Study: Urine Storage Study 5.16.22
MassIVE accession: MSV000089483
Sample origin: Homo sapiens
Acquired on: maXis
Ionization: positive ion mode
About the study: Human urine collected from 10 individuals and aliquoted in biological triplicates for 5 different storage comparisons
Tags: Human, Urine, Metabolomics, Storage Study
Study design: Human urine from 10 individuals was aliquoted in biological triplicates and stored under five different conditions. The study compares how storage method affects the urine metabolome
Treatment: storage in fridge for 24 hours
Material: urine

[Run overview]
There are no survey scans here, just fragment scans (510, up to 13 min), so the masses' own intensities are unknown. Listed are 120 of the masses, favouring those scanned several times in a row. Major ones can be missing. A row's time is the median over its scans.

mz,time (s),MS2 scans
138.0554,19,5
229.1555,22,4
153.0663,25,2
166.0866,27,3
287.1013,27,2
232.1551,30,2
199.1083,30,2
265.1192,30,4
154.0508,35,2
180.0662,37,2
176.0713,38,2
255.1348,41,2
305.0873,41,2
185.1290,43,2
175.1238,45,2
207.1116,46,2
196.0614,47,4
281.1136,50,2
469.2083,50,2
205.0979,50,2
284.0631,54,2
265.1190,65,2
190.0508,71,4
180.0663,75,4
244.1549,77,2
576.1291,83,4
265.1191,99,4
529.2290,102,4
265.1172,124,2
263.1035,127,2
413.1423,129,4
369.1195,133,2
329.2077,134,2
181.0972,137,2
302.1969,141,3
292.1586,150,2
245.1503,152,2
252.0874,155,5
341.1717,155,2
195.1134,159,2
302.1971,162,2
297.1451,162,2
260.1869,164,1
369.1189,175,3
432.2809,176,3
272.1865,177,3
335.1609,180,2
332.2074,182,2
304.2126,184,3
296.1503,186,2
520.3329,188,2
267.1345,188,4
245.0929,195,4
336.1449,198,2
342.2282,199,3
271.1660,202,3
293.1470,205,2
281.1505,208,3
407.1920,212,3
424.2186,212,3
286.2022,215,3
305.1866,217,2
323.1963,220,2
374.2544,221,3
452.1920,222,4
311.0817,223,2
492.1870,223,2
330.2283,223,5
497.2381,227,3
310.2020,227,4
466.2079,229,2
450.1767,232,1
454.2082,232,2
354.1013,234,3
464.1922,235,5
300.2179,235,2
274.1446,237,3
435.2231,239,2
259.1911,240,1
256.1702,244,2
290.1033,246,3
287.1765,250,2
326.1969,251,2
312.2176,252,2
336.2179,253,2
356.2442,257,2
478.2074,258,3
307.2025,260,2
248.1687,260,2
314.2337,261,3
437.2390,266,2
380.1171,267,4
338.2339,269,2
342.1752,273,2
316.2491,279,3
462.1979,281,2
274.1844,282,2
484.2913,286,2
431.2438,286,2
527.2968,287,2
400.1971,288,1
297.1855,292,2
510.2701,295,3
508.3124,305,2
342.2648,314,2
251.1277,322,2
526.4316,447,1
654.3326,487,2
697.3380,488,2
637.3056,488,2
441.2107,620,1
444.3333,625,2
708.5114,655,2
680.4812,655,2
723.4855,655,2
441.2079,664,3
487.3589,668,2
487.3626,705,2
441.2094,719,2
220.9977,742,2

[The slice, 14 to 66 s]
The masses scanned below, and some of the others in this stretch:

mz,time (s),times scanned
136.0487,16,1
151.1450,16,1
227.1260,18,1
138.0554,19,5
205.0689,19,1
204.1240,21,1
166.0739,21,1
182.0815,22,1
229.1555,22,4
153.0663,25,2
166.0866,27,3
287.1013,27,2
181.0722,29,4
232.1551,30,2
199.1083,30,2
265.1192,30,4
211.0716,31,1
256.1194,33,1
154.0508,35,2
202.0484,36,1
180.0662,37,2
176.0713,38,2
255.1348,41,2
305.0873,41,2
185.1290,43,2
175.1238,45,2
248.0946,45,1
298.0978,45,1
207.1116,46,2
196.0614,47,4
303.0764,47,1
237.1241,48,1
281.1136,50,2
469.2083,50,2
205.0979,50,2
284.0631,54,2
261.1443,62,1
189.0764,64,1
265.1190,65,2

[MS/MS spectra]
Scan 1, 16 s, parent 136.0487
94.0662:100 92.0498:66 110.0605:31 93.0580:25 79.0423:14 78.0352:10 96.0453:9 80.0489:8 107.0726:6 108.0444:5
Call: Unassigned.

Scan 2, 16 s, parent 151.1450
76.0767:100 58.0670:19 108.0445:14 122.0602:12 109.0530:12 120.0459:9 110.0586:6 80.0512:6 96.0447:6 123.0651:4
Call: Possibly a dimer of the ion at 76.0767.

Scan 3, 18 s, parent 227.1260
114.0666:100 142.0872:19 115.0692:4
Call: Composition C8H15N6O2+; not identified further. (p = 0.99).
Annotated peaks:
114.0666 C4H8N3O+ (loss of C4H7N3O)

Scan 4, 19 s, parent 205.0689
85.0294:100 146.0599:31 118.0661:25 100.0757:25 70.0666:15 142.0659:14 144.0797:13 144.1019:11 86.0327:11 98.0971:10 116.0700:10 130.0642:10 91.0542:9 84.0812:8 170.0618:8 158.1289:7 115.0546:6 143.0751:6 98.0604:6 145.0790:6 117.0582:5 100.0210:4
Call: Small ions: 142.0659 C10H8N+, 115.0546 C9H7+, 100.0757 C5H10NO+, 98.0604 C5H8NO+, 91.0542 C7H7+, 84.0812 C5H10N+.

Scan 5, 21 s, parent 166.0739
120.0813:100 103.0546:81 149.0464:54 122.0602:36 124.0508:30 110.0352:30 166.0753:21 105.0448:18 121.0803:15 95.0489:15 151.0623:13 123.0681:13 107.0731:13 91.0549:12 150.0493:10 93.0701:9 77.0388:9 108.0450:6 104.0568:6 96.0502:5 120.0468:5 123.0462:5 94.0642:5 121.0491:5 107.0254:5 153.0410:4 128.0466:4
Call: Precursor loses NH3 to 149.0464, HNCO to 123.0681. Small ions: 151.0623 C6H7N4O+, 149.0464 C6H5N4O+, 124.0508 C5H6N3O+, 122.0602 C7H8NO+, 120.0813 C8H10N+, 110.0352 C4H4N3O+, 108.0450 C6H6NO+, 105.0448 C6H5N2+, 103.0546 C8H7+, 93.0701 C7H9+, 91.0549 C7H7+. Possible markers: 120.0813 (phenylalanine immonium).

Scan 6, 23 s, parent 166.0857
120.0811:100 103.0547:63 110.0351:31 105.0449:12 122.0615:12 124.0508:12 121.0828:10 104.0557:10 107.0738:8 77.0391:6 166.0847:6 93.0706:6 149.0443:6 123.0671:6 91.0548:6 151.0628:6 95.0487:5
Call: Precursor loses CH2O2 to 120.0811. Small ions: 124.0508 C5H6N3O+, 120.0811 C8H10N+, 110.0351 C4H4N3O+, 105.0449 C6H5N2+, 103.0547 C8H7+, 93.0706 C7H9+, 91.0548 C7H7+, 77.0391 C6H5+. Possible markers: 120.0811 (phenylalanine immonium).

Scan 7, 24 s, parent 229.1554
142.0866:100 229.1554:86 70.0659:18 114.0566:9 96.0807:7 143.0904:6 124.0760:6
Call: Tentatively Tmap, CC(C(=O)N1CCCC1C(=O)[O-])[N+](C)(C)C (C11H21N2O3, [M]+). (p = 0.68).
Chance of each structure:
Tmap, CC(C(=O)N1CCCC1C(=O)[O-])[N+](C)(C)C as [M]+ 68%
C[N+](C)(C)CCC(=O)N1CCCC1C(=O)O as [M]+ (in silico) 3%
other 29%
Annotated peaks:
70.0659 C4H8N+ (loss of C7H13NO3)
96.0807 C6H10N+ (loss of C5H11NO3)
124.0760 C7H10NO+ (loss of C4H11NO2)
142.0866 C7H12NO2+ (loss of C4H9NO)
229.1554 precursor

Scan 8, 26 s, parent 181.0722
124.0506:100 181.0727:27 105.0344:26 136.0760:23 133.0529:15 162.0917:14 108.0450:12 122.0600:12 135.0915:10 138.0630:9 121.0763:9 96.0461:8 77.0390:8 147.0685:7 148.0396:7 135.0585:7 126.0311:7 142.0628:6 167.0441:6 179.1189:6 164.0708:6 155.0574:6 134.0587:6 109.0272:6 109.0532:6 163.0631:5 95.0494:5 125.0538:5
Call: C7H9N4O2+; most likely C7H8N4O2 as [M+H]+. No structure assigned. A better scan would help confirm this. (p = 0.86).
Annotated peaks:
108.0450 C6H6NO+ (loss of CH3N3O)
124.0506 C5H6N3O+ (loss of C2H3NO)
126.0311 C4H4N3O2+ (loss of C3H5N)
155.0574 C5H7N4O2+ (loss of C2H2)
163.0631 C7H7N4O+ (loss of H2O)
181.0727 precursor

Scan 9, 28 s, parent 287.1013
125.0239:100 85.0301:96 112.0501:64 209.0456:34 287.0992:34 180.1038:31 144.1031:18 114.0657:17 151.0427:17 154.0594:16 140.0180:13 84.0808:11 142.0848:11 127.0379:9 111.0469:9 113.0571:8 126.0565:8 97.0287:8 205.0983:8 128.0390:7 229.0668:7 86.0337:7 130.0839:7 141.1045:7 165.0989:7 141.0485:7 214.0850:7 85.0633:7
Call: [M+Na]+ of C13H16N2O4, probably Phenylacetylglutamine, NC(=O)CCC(NC(=O)Cc1ccccc1)C(=O)O. A better scan would help confirm this. (p = 0.85).
Chance of each structure for C13H16N2O4 [M+Na]+:
Phenylacetylglutamine, NC(=O)CCC(NC(=O)Cc1ccccc1)C(=O)O 85%
other 15%
Annotated peaks:
84.0808 C5H10N+
97.0287 C5H5O2+ (loss of C8H11N2NaO2)
113.0571 C4H10NaO2+ (loss of C9H6N2O2)
125.0239 C6H5O3+ (loss of C7H11N2NaO)
127.0379 C4H8NaO3+ (loss of C9H8N2O)
144.1031 C7H14NO2+ (loss of C6H2NNaO2)
205.0983 C11H13N2O2+ (loss of C2H3NaO2)
214.0850 C11H13NNaO2+ (loss of C2H3NO2)
287.0992 precursor

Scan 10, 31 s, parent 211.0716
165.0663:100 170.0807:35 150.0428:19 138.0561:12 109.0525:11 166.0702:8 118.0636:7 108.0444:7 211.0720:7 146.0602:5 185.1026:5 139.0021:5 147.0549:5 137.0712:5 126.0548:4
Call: C9H11N2O4+; most likely C9H10N2O4 as [M+H]+. No structure assigned. (p = 0.80). Likely class: Carboxylic acids and derivatives.
Chance of each structure for C9H10N2O4 [M+H]+:
2-[(1-methyl-6-oxopyridine-3-carbonyl)amino]acetic acid, Cn1cc(C(=O)NCC(=O)O)ccc1=O 24%
other 76%
Annotated peaks:
108.0444 C6H6NO+ (loss of C3H5NO3)
109.0525 C6H7NO+•
126.0548 C6H8NO2+ (loss of C3H3NO2)
137.0712 C7H9N2O+ (loss of C2H2O3)
138.0561 C7H8NO2+ (loss of C2H3NO2)
150.0428 C7H6N2O2+•
165.0663 C8H9N2O2+ (loss of CH2O2)
211.0720 precursor

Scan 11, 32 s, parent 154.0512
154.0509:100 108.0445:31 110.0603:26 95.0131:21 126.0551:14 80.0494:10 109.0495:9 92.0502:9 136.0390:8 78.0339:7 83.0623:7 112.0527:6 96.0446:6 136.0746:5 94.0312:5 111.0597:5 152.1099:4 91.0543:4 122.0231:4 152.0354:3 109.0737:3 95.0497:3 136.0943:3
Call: Precursor loses CO2 to 110.0603, CH2O2 to 108.0445. Small ions: 126.0551 C6H8NO2+, 110.0603 C6H8NO+, 108.0445 C6H6NO+, 96.0446 C5H6NO+, 95.0497 C6H7O+, 95.0131 C5H3O2+, 92.0502 C6H6N+, 91.0543 C7H7+, 80.0494 C5H6N+, 78.0339 C5H4N+.

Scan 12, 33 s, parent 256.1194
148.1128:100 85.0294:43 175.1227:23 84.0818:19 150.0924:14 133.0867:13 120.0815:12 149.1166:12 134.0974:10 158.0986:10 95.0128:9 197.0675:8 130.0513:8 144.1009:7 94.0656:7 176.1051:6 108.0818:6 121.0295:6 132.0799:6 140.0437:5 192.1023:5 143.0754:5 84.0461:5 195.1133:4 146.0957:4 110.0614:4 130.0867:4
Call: Tentatively 2-furoylcarnitine, C[N+](C)(C)CC(CC(=O)[O-])OC(=O)c1ccco1 (C12H17NO5, [M+H]+). A better scan would help confirm this. (p = 0.52).
Chance of each structure for C12H17NO5 [M+H]+:
2-furoylcarnitine, C[N+](C)(C)CC(CC(=O)[O-])OC(=O)c1ccco1 52%
other 48%
Annotated peaks:
84.0818 C5H10N+ (loss of C7H8O5)
85.0294 C4H5O2+ (loss of C8H13NO3)
94.0656 C6H8N+ (loss of C6H10O5)
95.0128 C5H3O2+ (loss of C7H15NO3)
108.0818 C7H10N+ (loss of C5H8O5)
110.0614 C6H8NO+ (loss of C6H10O4)
120.0815 C8H10N+ (loss of C4H8O5)
121.0295 C7H5O2+ (loss of C5H13NO3)
130.0513 C5H8NO3+ (loss of C7H10O2)
130.0867 C6H12NO2+ (loss of C6H6O3)
133.0867 C6H13O3+ (loss of C6H5NO2)
134.0974 C9H12N+ (loss of C3H6O5)
148.1128 C10H14N+ (loss of C2H4O5)
150.0924 C9H12NO+ (loss of C3H6O4)
192.1023 C11H14NO2+ (loss of CH2O2 + H2O)

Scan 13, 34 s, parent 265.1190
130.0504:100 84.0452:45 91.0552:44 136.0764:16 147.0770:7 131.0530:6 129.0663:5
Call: Elutes with scan 9, and the two masses fit one molecule, C13H16N2O4, as [M+Na]+ there and [M+H]+ here. Phenylacetylglutamine, C13H16N2O4, [M+H]+, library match (level 2). SMILES NC(=O)CCC(NC(=O)Cc1ccccc1)C(=O)O.
Annotated peaks:
84.0452 C4H6NO+ (loss of C9H11NO3)
91.0552 C7H7+ benzyl/tropylium
129.0663 C5H9N2O2+ (loss of C8H8O2)
130.0504 C5H8NO3+ from *C(CCC(N)=O)C(=O)O
136.0764 C8H10NO+ from *NC(=O)Cc1ccccc1
147.0770 C5H11N2O3+ from *NC(CCC(N)=O)C(=O)O

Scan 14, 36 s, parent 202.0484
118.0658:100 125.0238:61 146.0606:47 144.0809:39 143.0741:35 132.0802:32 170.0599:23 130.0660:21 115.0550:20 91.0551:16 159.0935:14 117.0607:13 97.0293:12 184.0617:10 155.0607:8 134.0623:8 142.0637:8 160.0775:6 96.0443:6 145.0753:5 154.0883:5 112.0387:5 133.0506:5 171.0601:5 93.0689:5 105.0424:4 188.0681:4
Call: [M+Na]+ of C9H9NO3, probably Hippuric acid, O=C(O)CNC(=O)c1ccccc1. (p = 0.74). Likely class: Benzene and substituted derivatives. This ion alone may not settle the call.
Annotated peaks:
91.0551 C7H7+ (loss of C2H2NNaO3)
96.0443 C5H6NO+ (loss of C4H3NaO2)
97.0293 C5H5O2+ (loss of C4H4NNaO)
115.0550 C9H7+ (loss of H2NNaO3)
118.0658 C8H8N+ (loss of CHNaO3)
125.0238 C6H5O3+ (loss of C3H4NNa)

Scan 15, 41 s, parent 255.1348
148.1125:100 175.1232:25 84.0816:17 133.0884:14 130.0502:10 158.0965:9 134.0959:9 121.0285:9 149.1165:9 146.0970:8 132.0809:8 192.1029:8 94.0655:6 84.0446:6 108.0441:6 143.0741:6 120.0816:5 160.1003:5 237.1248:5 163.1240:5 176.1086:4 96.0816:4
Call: C12H19N2O4+; most likely C12H18N2O4 as [M+H]+. No structure assigned. (p = 0.88).
Annotated peaks:
84.0446 C4H6NO+ (loss of C8H13NO3)
84.0816 C5H10N+ (loss of C7H9NO4)
94.0655 C6H8N+ (loss of C6H11NO4)
96.0816 C6H10N+ (loss of C6H9NO4)
108.0441 C6H6NO+ (loss of C6H13NO3)
120.0816 C8H10N+ (loss of C4H9NO4)
121.0285 C7H5O2+ (loss of C5H14N2O2)
130.0502 C5H8NO3+ (loss of C7H11NO)
132.0809 C9H10N+ (loss of C3H9NO4)
133.0884 C9H11N+•
146.0970 C10H12N+ (loss of C2H7NO4)
148.1125 C10H14N+ (loss of C2H5NO4)
158.0965 C11H12N+
163.1240 C10H15N2+ (loss of C2H4O4)
175.1232 C11H15N2+ (loss of CH4O4)
176.1086 C11H14NO+ (loss of CH5NO3)
192.1029 C11H14NO2+ (loss of CH5NO2)
237.1248 C12H17N2O3+ (loss of H2O)

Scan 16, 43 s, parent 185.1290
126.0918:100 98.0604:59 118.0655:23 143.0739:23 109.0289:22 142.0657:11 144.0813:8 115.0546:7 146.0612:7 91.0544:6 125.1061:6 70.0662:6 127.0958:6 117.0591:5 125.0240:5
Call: [M+H]+ of C9H16N2O2, probably N-[3-(2-oxopyrrolidin-1-yl)propyl]acetamide, CC(=O)NCCCN1CCCC1=O. (p = 0.77).
Chance of each structure for C9H16N2O2 [M+H]+:
N-[3-(2-oxopyrrolidin-1-yl)propyl]acetamide, CC(=O)NCCCN1CCCC1=O 77%
other 23%
Annotated peaks:
70.0662 C4H8N+ pyrrolinium (proline/pyrrolidine immonium)
91.0544 C7H7+
98.0604 C5H8NO+ (loss of C4H9NO)
118.0655 C8H8N+
126.0918 C7H12NO+ from *CCCN1CCCC1=O

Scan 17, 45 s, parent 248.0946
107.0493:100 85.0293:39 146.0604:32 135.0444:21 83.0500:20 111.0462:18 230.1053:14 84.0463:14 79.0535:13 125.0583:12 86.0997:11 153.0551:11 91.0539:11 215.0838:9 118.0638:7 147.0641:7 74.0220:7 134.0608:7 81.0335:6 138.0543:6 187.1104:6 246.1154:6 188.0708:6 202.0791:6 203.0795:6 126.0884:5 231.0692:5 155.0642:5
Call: Small ions: 85.0293 C4H5O2+, 81.0335 C5H5O+.

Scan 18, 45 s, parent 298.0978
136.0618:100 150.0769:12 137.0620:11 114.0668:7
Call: Likely 5'-methylthioadenosine, CSCC1OC(n2cnc3c(N)ncnc32)C(O)C1O or a close isomer (C11H15N5O3S, [M+H]+). (p = 0.74).
Chance of each structure for C11H15N5O3S [M+H]+:
5'-methylthioadenosine, CSCC1OC(n2cnc3c(N)ncnc32)C(O)C1O 38%
other 62%
Annotated peaks:
114.0668 C4H8N3O+ (loss of C7H8N2O2S)
136.0618 C5H6N5+ (loss of C6H10O3S)

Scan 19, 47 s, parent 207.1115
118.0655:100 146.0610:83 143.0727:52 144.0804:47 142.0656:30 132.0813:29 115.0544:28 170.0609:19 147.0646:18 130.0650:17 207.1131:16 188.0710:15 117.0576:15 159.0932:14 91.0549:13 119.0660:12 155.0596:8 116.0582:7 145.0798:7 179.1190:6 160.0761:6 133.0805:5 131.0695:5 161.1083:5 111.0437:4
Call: Appears at about the same time as scan 16, and the two masses fit one molecule, C9H16N2O2, as [M+H]+ there and [M+Na]+ here. From this scan alone: Small ions: 132.0813 C9H10N+, 118.0655 C8H8N+, 115.0544 C9H7+, 91.0549 C7H7+.

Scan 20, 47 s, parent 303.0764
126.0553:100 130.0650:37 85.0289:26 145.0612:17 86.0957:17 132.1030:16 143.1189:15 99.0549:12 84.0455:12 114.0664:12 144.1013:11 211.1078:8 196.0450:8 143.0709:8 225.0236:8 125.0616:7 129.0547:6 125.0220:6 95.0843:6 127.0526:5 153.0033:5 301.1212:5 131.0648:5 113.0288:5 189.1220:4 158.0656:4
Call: Small ions: 145.0612 C5H9N2O3+, 143.1189 C7H15N2O+, 143.0709 C7H11O3+, 126.0553 C6H8NO2+, 114.0664 C4H8N3O+, 85.0289 C4H5O2+.

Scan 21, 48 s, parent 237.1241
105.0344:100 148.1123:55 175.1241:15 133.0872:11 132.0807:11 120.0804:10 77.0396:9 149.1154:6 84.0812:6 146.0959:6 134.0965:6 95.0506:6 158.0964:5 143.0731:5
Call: C12H17N2O3+; most likely C12H16N2O3 as [M+H]+. No structure assigned. (p = 0.92).
Chance of each structure for C12H16N2O3 [M+H]+:
n5-benzoylornithine, NC(CCCNC(=O)c1ccccc1)C(=O)O 7%
5-amino-2-benzamidopentanoic acid, NCCCC(NC(=O)c1ccccc1)C(=O)O 3%
other 90%
Annotated peaks:
77.0396 C6H5+ (loss of C6H12N2O3)
84.0812 C5H10N+ (loss of C7H7NO3)
105.0344 C7H5O+ (loss of C5H12N2O2)
120.0804 C8H10N+ (loss of C4H7NO3)
132.0807 C9H10N+ (loss of C3H7NO3)
134.0965 C9H12N+ (loss of C3H5NO3)
148.1123 C10H14N+ (loss of C2H3NO3)
158.0964 C11H12N+ (loss of CH5NO3)
175.1241 C11H15N2+ (loss of CH2O3)

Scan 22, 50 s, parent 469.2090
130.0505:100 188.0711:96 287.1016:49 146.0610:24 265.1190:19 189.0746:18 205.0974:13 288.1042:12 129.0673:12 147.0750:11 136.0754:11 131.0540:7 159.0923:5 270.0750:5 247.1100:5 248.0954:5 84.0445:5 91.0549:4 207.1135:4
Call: Ion formula probably C24H29N4O6+. (p = 0.74). Likely class: Carboxylic acids and derivatives. A better scan would help confirm this.
Annotated peaks:
84.0445 C4H6NO+
91.0549 C7H7+
129.0673 C5H9N2O2+
130.0505 C5H8NO3+
136.0754 C8H10NO+
146.0610 C9H8NO+
159.0923 C10H11N2+
188.0711 C11H10NO2+
205.0974 C11H13N2O2+
207.1135 C11H15N2O2+
265.1190 C13H17N2O4+

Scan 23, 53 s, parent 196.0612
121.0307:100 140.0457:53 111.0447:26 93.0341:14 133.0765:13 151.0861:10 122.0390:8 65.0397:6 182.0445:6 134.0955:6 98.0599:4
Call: Composition C9H10NO4+; not identified further. A better scan would help confirm this.

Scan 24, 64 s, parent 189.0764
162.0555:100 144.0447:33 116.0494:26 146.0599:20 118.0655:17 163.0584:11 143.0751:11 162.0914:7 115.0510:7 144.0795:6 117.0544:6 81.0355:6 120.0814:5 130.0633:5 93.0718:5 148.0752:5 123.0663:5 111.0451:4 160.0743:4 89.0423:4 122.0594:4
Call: Ion formula probably C8H13O5+. This ion alone may not settle the call. Much of the strong signal is not assigned to this ion.

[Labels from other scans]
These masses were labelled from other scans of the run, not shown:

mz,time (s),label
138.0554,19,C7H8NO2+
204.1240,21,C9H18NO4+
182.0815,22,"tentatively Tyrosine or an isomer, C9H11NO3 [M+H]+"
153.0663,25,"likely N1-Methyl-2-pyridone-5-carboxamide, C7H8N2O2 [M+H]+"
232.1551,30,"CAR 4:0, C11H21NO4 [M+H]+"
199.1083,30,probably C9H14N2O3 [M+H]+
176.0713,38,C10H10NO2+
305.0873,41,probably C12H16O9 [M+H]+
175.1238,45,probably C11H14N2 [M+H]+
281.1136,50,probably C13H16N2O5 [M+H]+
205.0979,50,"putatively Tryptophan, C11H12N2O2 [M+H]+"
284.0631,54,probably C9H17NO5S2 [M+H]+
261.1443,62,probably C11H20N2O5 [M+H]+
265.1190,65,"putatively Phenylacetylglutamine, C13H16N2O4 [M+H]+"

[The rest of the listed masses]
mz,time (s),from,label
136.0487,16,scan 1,unknown
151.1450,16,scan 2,unknown
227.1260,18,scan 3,C8H15N6O2+
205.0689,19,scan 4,unknown
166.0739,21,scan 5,unknown
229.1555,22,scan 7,"tentatively Tmap, C11H21N2O3 [M]+"
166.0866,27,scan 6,unknown
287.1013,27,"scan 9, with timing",probably [M+Na]+ of the molecule that gives 265.1192 (putatively Phenylacetylglutamine)
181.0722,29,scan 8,probably C7H8N4O2 [M+H]+
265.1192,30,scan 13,"putatively Phenylacetylglutamine, C13H16N2O4 [M+H]+"
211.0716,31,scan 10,probably C9H10N2O4 [M+H]+
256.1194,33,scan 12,"tentatively 2-furoylcarnitine, C12H17NO5 [M+H]+"
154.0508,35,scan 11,unknown
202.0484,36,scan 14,"likely Hippuric acid, C9H9NO3 [M+Na]+"
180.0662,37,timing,probably [M+H]+ of the molecule that gives 202.0484 (likely Hippuric acid)
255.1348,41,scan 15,probably C12H18N2O4 [M+H]+
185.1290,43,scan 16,"likely N-[3-(2-oxopyrrolidin-1-yl)propyl]acetamide, C9H16N2O2 [M+H]+"
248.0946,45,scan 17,unknown
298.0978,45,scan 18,"likely 5'-methylthioadenosine or an isomer, C11H15N5O3S [M+H]+"
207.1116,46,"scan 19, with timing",probably [M+Na]+ of the molecule that gives 185.1290 (likely N-[3-(2-oxopyrrolidin-1-yl)propyl]acetamide)
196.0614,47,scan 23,probably C9H10NO4+
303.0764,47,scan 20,unknown
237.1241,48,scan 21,probably C12H16N2O3 [M+H]+
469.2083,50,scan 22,tentatively C24H29N4O6+
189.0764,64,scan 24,tentatively C8H13O5+ (the spectrum may be mixed)

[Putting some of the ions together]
- At 30 s, 2 masses probably come from one molecule, putatively Phenylacetylglutamine (C13H16N2O4): 265.1192 [M+H]+ and 287.1013 [M+Na]+.
- At 36 s, 2 masses probably come from one molecule, likely Hippuric acid (C9H9NO3): 202.0484 [M+Na]+ and 180.0662 [M+H]+.
- At 43 s, 2 masses probably come from one molecule, likely N-[3-(2-oxopyrrolidin-1-yl)propyl]acetamide (C9H16N2O2): 185.1290 [M+H]+ and 207.1116 [M+Na]+.